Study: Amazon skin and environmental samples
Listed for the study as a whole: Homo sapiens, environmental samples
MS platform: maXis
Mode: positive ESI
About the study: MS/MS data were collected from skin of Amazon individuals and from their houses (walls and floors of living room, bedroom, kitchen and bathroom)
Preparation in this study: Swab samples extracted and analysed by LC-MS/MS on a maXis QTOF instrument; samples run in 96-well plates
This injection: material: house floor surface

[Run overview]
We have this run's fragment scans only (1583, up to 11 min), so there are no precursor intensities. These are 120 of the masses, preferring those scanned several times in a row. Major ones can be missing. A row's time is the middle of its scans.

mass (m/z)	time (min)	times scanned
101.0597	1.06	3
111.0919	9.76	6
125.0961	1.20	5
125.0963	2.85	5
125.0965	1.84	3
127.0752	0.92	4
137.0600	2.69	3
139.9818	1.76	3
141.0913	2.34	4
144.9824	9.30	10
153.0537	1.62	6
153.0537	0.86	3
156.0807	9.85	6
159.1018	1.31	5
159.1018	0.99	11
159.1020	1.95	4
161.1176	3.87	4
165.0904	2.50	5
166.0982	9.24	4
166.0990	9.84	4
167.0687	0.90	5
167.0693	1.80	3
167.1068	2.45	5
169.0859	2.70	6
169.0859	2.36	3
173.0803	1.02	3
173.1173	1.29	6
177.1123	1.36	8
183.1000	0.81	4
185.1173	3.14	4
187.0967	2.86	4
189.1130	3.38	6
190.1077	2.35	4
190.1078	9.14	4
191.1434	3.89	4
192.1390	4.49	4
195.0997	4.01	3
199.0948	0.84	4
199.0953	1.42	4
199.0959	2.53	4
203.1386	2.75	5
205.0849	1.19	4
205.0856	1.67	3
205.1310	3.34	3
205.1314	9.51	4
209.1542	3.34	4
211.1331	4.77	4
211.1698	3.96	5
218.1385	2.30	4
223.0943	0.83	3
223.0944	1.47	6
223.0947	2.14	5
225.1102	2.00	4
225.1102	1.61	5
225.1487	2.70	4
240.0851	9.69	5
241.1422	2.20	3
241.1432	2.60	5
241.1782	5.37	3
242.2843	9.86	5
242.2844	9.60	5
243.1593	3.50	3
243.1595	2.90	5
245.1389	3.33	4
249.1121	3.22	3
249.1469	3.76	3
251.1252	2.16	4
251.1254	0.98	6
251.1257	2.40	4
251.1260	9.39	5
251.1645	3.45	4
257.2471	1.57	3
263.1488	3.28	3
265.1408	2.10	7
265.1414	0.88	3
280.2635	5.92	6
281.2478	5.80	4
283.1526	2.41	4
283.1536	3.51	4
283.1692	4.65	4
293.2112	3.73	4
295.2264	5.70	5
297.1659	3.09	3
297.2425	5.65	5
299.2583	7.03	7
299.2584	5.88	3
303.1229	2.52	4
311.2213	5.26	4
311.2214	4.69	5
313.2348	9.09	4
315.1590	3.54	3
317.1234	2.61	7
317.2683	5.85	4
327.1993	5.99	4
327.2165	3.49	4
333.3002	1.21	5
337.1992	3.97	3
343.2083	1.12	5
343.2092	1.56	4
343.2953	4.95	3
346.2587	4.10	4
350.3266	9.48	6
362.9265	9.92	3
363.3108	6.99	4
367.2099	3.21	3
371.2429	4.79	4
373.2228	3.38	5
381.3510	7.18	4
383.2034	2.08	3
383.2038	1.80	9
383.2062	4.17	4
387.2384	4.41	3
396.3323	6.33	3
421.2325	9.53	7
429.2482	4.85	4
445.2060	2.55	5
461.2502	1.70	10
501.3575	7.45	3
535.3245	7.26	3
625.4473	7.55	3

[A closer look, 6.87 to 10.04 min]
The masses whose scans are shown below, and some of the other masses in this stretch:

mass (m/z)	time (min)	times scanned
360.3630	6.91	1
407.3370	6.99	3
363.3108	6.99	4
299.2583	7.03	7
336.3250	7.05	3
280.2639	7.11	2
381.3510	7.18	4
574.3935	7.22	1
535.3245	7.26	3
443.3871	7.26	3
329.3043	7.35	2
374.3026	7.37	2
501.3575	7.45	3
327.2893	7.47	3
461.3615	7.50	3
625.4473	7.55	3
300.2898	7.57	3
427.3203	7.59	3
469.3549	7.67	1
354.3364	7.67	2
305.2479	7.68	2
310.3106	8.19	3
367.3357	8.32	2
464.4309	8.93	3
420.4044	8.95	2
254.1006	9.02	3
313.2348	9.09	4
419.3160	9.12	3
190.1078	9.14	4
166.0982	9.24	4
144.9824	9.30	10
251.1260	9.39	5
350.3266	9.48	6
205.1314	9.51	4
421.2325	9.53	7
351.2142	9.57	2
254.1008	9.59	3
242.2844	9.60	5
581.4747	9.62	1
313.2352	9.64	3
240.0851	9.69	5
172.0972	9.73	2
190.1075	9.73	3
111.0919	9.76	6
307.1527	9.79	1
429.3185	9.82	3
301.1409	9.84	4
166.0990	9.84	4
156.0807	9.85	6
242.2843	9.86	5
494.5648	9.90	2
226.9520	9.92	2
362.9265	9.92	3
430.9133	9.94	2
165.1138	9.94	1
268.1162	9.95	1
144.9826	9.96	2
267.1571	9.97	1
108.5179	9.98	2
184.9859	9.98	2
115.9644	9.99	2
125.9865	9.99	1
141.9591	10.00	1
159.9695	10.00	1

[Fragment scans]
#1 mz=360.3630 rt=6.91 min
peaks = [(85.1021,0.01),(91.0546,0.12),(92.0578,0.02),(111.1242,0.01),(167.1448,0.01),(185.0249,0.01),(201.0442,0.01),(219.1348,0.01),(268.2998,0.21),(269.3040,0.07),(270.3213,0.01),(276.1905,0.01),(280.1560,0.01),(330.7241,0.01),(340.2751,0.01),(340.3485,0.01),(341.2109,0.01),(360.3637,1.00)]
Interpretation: [M]+ of C25H46N; a weak lead is Cetalkonium, CCCCCCCCCCCCCCCC[N+](C)(C)Cc1ccccc1 or something close to it. Class: Benzene and substituted derivatives. A better scan would help confirm this.
Peak assignments:
91.0546 C7H7+
268.2998 C18H38N+ loss of C7H8
360.3637 C25H46N+ precursor

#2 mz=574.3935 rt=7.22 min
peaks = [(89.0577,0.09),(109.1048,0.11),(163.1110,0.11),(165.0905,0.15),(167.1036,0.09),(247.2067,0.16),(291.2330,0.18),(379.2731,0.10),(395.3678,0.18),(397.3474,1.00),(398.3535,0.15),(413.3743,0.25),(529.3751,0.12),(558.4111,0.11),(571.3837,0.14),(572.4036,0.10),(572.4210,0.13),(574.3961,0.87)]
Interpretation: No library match. Formula: undetermined.

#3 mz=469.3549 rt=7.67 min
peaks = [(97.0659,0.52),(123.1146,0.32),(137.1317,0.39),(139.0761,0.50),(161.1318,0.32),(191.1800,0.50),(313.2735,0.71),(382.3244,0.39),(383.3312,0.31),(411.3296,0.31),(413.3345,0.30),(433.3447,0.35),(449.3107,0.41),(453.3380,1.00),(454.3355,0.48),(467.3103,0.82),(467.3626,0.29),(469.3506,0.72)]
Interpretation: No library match. Formula: undetermined. Low-mass fragments fit 161.1318 C12H17+, 139.0761 C8H11O2+, 97.0659 C6H9O+.

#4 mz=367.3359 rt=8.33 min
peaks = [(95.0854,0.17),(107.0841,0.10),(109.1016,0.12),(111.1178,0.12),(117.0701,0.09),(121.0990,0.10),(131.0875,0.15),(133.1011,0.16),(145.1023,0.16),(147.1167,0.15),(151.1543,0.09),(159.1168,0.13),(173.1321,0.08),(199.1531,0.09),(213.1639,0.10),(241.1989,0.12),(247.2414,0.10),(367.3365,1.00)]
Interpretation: The ion is C27H43+. Class: Steroids and steroid derivatives.
Ranked candidates:
20S-Hydroxycholesterol, CC(C)CCCC(C)(O)C1CCC2C3CC=C4CC(O)CCC4(C)C3CCC21C as [M+H-2H2O]+ (12%)
19-Hydroxycholesterol, CC(C)CCCC(C)C1CCC2C3CC=C4CC(O)CCC4(CO)C3CCC12C as [M+H-2H2O]+ (4%)
7alpha-Hydroxycholesterol, CC(C)CCCC(C)C1CCC2C3C(O)C=C4CC(O)CCC4(C)C3CCC12C as [M+H-2H2O]+ (4%)
Previtamin D3, CC1=C(C=CC2=CCCC3(C)C2CCC3C(C)CCCC(C)C)CC(O)CC1 as [M+H-H2O]+ (4%)
none of these (76%)
Peak assignments:
95.0854 C7H11+
109.1016 C8H13+
111.1178 C8H15+
117.0701 C9H9+
133.1011 C10H13+
145.1023 C11H13+
147.1167 C11H15+
159.1168 C12H15+
173.1321 C13H17+
213.1639 C16H21+
247.2414 C18H31+
367.3365 C27H43+ precursor

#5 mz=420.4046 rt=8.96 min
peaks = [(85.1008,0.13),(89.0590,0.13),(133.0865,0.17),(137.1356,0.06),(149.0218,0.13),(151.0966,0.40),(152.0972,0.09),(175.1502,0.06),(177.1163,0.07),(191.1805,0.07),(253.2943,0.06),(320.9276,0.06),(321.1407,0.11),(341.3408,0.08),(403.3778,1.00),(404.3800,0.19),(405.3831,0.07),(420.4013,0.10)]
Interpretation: C24H54NO4+; most likely C24H50O4 as [M+NH4]+. No structure assigned.
Ranked candidates for C24H50O4 [M+NH4]+:
2-[2-(2-octadecoxyethoxy)ethoxy]ethanol, CCCCCCCCCCCCCCCCCCOCCOCCOCCO (50%)
CC(C)CCCCCCCCCCCCCCCOCCOCCOCCO (in silico) (3%)
none of these (47%)
Peak assignments:
85.1008 C6H13+
151.0966 C6H15O4+
191.1805 C14H23+
341.3408 C22H45O2+
403.3778 C24H51O4+ loss of NH3
420.4013 C24H54NO4+ precursor

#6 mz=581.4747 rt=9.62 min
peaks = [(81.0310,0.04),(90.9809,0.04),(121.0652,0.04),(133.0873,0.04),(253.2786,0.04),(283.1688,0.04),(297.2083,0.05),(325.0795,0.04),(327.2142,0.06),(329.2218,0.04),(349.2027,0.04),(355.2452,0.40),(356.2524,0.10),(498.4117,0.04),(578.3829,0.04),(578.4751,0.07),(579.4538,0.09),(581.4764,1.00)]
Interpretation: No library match. Formula: undetermined. Low-mass fragments fit 121.0652 C8H9O+.

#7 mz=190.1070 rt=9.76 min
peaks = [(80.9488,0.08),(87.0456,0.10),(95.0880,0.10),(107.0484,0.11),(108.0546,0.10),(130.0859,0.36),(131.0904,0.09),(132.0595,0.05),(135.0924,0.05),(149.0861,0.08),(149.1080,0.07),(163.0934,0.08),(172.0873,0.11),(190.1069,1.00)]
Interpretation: Best ion formula, uncertain: C8H16NO4+.

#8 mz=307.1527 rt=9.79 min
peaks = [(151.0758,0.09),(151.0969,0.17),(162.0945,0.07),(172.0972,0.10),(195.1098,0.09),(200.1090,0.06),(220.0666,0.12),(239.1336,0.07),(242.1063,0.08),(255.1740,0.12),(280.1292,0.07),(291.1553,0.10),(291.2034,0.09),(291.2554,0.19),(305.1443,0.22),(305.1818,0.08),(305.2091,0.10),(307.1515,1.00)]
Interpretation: Best ion formula, uncertain: C15H24NaO5+. A better scan would help confirm this.

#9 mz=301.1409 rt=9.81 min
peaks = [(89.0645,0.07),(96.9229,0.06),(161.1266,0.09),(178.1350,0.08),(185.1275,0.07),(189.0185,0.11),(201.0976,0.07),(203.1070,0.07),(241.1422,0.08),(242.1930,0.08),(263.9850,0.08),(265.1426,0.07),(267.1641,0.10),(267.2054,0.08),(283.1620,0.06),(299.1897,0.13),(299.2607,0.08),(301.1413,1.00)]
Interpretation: Best ion formula, uncertain: C16H22NaO4+.

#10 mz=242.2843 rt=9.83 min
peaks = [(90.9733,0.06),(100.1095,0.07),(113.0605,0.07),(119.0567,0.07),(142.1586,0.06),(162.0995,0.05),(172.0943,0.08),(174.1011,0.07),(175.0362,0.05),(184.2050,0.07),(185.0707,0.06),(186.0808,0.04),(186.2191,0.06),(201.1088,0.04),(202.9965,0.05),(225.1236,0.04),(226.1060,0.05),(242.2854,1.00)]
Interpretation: Best ion formula, uncertain: C16H36N+.

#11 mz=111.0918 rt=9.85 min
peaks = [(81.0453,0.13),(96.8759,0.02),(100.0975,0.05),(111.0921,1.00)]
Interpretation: The ion is C6H11N2+.
Peak assignments:
81.0453 C4H5N2+ loss of C2H6
111.0921 C6H11N2+ precursor

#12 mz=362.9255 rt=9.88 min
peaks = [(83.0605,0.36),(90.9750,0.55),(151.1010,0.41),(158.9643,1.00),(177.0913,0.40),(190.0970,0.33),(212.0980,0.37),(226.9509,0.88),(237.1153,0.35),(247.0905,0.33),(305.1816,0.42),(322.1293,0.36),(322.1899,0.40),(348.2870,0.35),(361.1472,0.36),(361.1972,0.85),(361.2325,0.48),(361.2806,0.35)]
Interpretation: Likely salt cluster ion. A better scan would help confirm this.

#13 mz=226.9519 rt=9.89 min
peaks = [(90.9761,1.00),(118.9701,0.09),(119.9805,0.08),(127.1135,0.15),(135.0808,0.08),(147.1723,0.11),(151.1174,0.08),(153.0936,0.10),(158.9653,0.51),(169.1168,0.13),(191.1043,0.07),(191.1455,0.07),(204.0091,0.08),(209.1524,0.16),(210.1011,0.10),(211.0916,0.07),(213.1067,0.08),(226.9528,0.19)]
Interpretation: Likely salt cluster ion. A better scan would help confirm this.

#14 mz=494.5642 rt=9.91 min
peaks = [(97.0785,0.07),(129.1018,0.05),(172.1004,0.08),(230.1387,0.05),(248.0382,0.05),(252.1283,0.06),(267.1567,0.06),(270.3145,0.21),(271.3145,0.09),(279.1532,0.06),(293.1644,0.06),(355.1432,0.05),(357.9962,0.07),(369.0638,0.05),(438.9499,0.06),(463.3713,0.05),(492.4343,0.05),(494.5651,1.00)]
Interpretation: Best ion formula, uncertain: C34H72N+. A better scan would help confirm this.

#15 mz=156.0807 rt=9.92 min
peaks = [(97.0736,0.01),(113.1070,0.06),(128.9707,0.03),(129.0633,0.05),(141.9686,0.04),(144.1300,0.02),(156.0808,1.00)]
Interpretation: Best ion formula, uncertain: C11H10N+. A better scan would help confirm this.

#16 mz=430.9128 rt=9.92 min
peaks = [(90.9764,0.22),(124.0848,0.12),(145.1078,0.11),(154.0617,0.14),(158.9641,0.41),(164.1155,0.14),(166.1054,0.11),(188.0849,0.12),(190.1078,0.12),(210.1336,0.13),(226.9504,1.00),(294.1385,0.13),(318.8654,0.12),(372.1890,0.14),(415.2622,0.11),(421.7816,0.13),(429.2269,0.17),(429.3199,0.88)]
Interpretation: Likely salt cluster ion. A better scan would help confirm this.

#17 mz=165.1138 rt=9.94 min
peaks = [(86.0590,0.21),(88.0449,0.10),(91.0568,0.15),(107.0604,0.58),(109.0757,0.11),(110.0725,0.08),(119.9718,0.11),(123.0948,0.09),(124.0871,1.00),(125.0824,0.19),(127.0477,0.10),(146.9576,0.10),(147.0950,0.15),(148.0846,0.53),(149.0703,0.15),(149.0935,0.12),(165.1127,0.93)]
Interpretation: The ion is C8H13N4+. A better scan would help confirm this.
Peak assignments:
107.0604 C6H7N2+ loss of C2H6N2
109.0757 C6H9N2+ loss of C2H4N2
124.0871 C6H10N3+ loss of C2H3N
125.0824 C5H9N4+ loss of C3H4
165.1127 C8H13N4+ precursor

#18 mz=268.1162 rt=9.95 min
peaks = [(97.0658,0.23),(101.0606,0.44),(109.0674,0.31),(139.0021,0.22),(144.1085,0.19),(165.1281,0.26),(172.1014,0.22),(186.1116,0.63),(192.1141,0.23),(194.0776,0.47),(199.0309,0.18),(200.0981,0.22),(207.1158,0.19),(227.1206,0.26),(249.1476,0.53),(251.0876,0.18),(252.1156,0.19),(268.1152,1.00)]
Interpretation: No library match. Formula: undetermined. Low-mass fragments fit 101.0606 C5H9O2+, 97.0658 C6H9O+.

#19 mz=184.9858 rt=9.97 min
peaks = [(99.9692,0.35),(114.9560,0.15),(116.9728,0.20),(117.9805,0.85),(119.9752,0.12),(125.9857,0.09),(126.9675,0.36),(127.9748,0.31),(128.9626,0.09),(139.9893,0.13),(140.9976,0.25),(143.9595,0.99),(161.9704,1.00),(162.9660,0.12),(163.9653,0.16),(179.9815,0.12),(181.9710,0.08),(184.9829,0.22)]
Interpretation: Likely inorganic or metal-containing ion.

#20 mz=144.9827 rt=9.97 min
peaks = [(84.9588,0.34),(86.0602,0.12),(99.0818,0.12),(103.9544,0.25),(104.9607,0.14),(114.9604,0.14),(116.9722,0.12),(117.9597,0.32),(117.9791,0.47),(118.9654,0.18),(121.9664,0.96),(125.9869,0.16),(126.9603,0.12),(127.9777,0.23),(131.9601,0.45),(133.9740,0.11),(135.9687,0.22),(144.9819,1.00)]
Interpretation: Best ion formula, uncertain: C5H2N2NaS+. A better scan would help confirm this. Some main peaks are unassigned, so the spectrum may be mixed.

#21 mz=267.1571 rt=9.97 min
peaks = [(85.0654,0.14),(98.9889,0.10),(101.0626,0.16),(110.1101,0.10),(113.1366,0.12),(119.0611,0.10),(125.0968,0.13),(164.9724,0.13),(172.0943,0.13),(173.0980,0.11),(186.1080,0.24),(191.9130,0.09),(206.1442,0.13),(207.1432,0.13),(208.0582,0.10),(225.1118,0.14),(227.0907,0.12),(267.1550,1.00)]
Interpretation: Best ion formula, uncertain: C13H24NaO4+. The call may need more than this one scan.

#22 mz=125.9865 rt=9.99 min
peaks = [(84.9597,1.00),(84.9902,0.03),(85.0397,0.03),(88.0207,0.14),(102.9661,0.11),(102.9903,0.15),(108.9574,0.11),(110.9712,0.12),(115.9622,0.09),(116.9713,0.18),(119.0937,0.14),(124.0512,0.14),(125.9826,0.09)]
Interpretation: Likely inorganic or metal-containing ion.

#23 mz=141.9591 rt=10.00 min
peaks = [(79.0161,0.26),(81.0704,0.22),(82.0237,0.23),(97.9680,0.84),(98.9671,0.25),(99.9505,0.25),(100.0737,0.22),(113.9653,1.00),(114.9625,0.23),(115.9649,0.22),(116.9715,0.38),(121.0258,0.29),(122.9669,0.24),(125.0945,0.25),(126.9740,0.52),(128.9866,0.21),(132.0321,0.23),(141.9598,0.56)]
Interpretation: Best ion formula, uncertain: C4NO3S+. This ion alone may not settle the call. Some main peaks are unassigned, so the spectrum may be mixed.

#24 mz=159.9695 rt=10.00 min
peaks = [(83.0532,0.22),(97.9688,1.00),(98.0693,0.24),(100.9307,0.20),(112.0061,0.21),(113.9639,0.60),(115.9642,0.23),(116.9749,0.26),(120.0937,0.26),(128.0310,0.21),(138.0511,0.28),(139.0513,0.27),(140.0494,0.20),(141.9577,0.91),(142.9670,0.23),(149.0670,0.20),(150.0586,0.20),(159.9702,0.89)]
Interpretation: Best ion formula, uncertain: C4H2NO4S+. A better scan would help confirm this. Some main peaks are unassigned, so the spectrum may be mixed.

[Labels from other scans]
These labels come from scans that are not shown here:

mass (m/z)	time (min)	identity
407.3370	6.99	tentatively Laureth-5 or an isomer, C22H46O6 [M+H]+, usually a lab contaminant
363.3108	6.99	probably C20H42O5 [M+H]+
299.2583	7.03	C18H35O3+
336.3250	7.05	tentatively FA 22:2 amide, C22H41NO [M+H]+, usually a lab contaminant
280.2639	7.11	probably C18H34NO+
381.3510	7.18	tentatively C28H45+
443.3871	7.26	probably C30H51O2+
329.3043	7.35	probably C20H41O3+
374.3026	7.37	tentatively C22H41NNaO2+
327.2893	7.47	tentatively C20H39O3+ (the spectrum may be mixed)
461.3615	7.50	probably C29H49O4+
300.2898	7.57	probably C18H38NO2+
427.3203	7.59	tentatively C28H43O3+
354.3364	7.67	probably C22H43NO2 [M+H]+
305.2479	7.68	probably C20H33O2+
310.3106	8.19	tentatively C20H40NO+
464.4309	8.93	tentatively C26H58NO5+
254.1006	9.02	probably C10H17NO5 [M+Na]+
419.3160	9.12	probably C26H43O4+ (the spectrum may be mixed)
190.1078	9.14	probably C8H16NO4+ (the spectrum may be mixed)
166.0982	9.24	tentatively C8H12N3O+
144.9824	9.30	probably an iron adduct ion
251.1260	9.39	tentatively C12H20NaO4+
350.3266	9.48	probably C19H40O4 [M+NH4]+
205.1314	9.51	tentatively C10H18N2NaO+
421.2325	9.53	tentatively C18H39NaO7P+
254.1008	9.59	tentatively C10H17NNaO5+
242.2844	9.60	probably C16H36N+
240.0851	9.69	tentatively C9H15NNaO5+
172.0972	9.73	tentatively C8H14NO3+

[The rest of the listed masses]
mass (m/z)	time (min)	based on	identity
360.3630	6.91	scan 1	tentatively Cetalkonium or an isomer, C25H46N [M]+, usually a lab contaminant
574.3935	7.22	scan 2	unassigned
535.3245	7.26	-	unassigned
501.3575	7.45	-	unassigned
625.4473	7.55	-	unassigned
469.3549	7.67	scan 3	unassigned
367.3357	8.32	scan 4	C27H43+
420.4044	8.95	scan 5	probably C24H50O4 [M+NH4]+
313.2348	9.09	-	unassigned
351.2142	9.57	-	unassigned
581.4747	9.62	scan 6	unassigned
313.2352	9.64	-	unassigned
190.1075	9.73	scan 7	tentatively C8H16NO4+
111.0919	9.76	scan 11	C6H11N2+
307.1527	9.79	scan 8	tentatively C15H24NaO5+
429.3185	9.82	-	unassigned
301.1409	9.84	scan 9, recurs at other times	tentatively C16H22NaO4+ (perhaps background, or a peak's tail)
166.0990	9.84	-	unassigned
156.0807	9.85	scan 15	tentatively C11H10N+
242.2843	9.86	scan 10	tentatively C16H36N+
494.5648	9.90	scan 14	tentatively C34H72N+
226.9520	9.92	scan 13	probably a salt cluster ion
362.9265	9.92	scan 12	probably a salt cluster ion
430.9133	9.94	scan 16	probably a salt cluster ion
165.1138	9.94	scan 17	probably C8H13N4+
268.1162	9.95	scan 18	unassigned
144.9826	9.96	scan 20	tentatively C5H2N2NaS+ (the spectrum may be mixed)
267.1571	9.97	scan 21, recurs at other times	tentatively C13H24NaO4+ (perhaps background, or a peak's tail)
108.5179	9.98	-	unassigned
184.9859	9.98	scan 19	probably an inorganic or metal-containing ion
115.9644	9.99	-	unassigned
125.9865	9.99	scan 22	probably an inorganic or metal-containing ion
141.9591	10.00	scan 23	tentatively C4NO3S+ (the spectrum may be mixed)
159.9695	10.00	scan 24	tentatively C4H2NO4S+ (the spectrum may be mixed)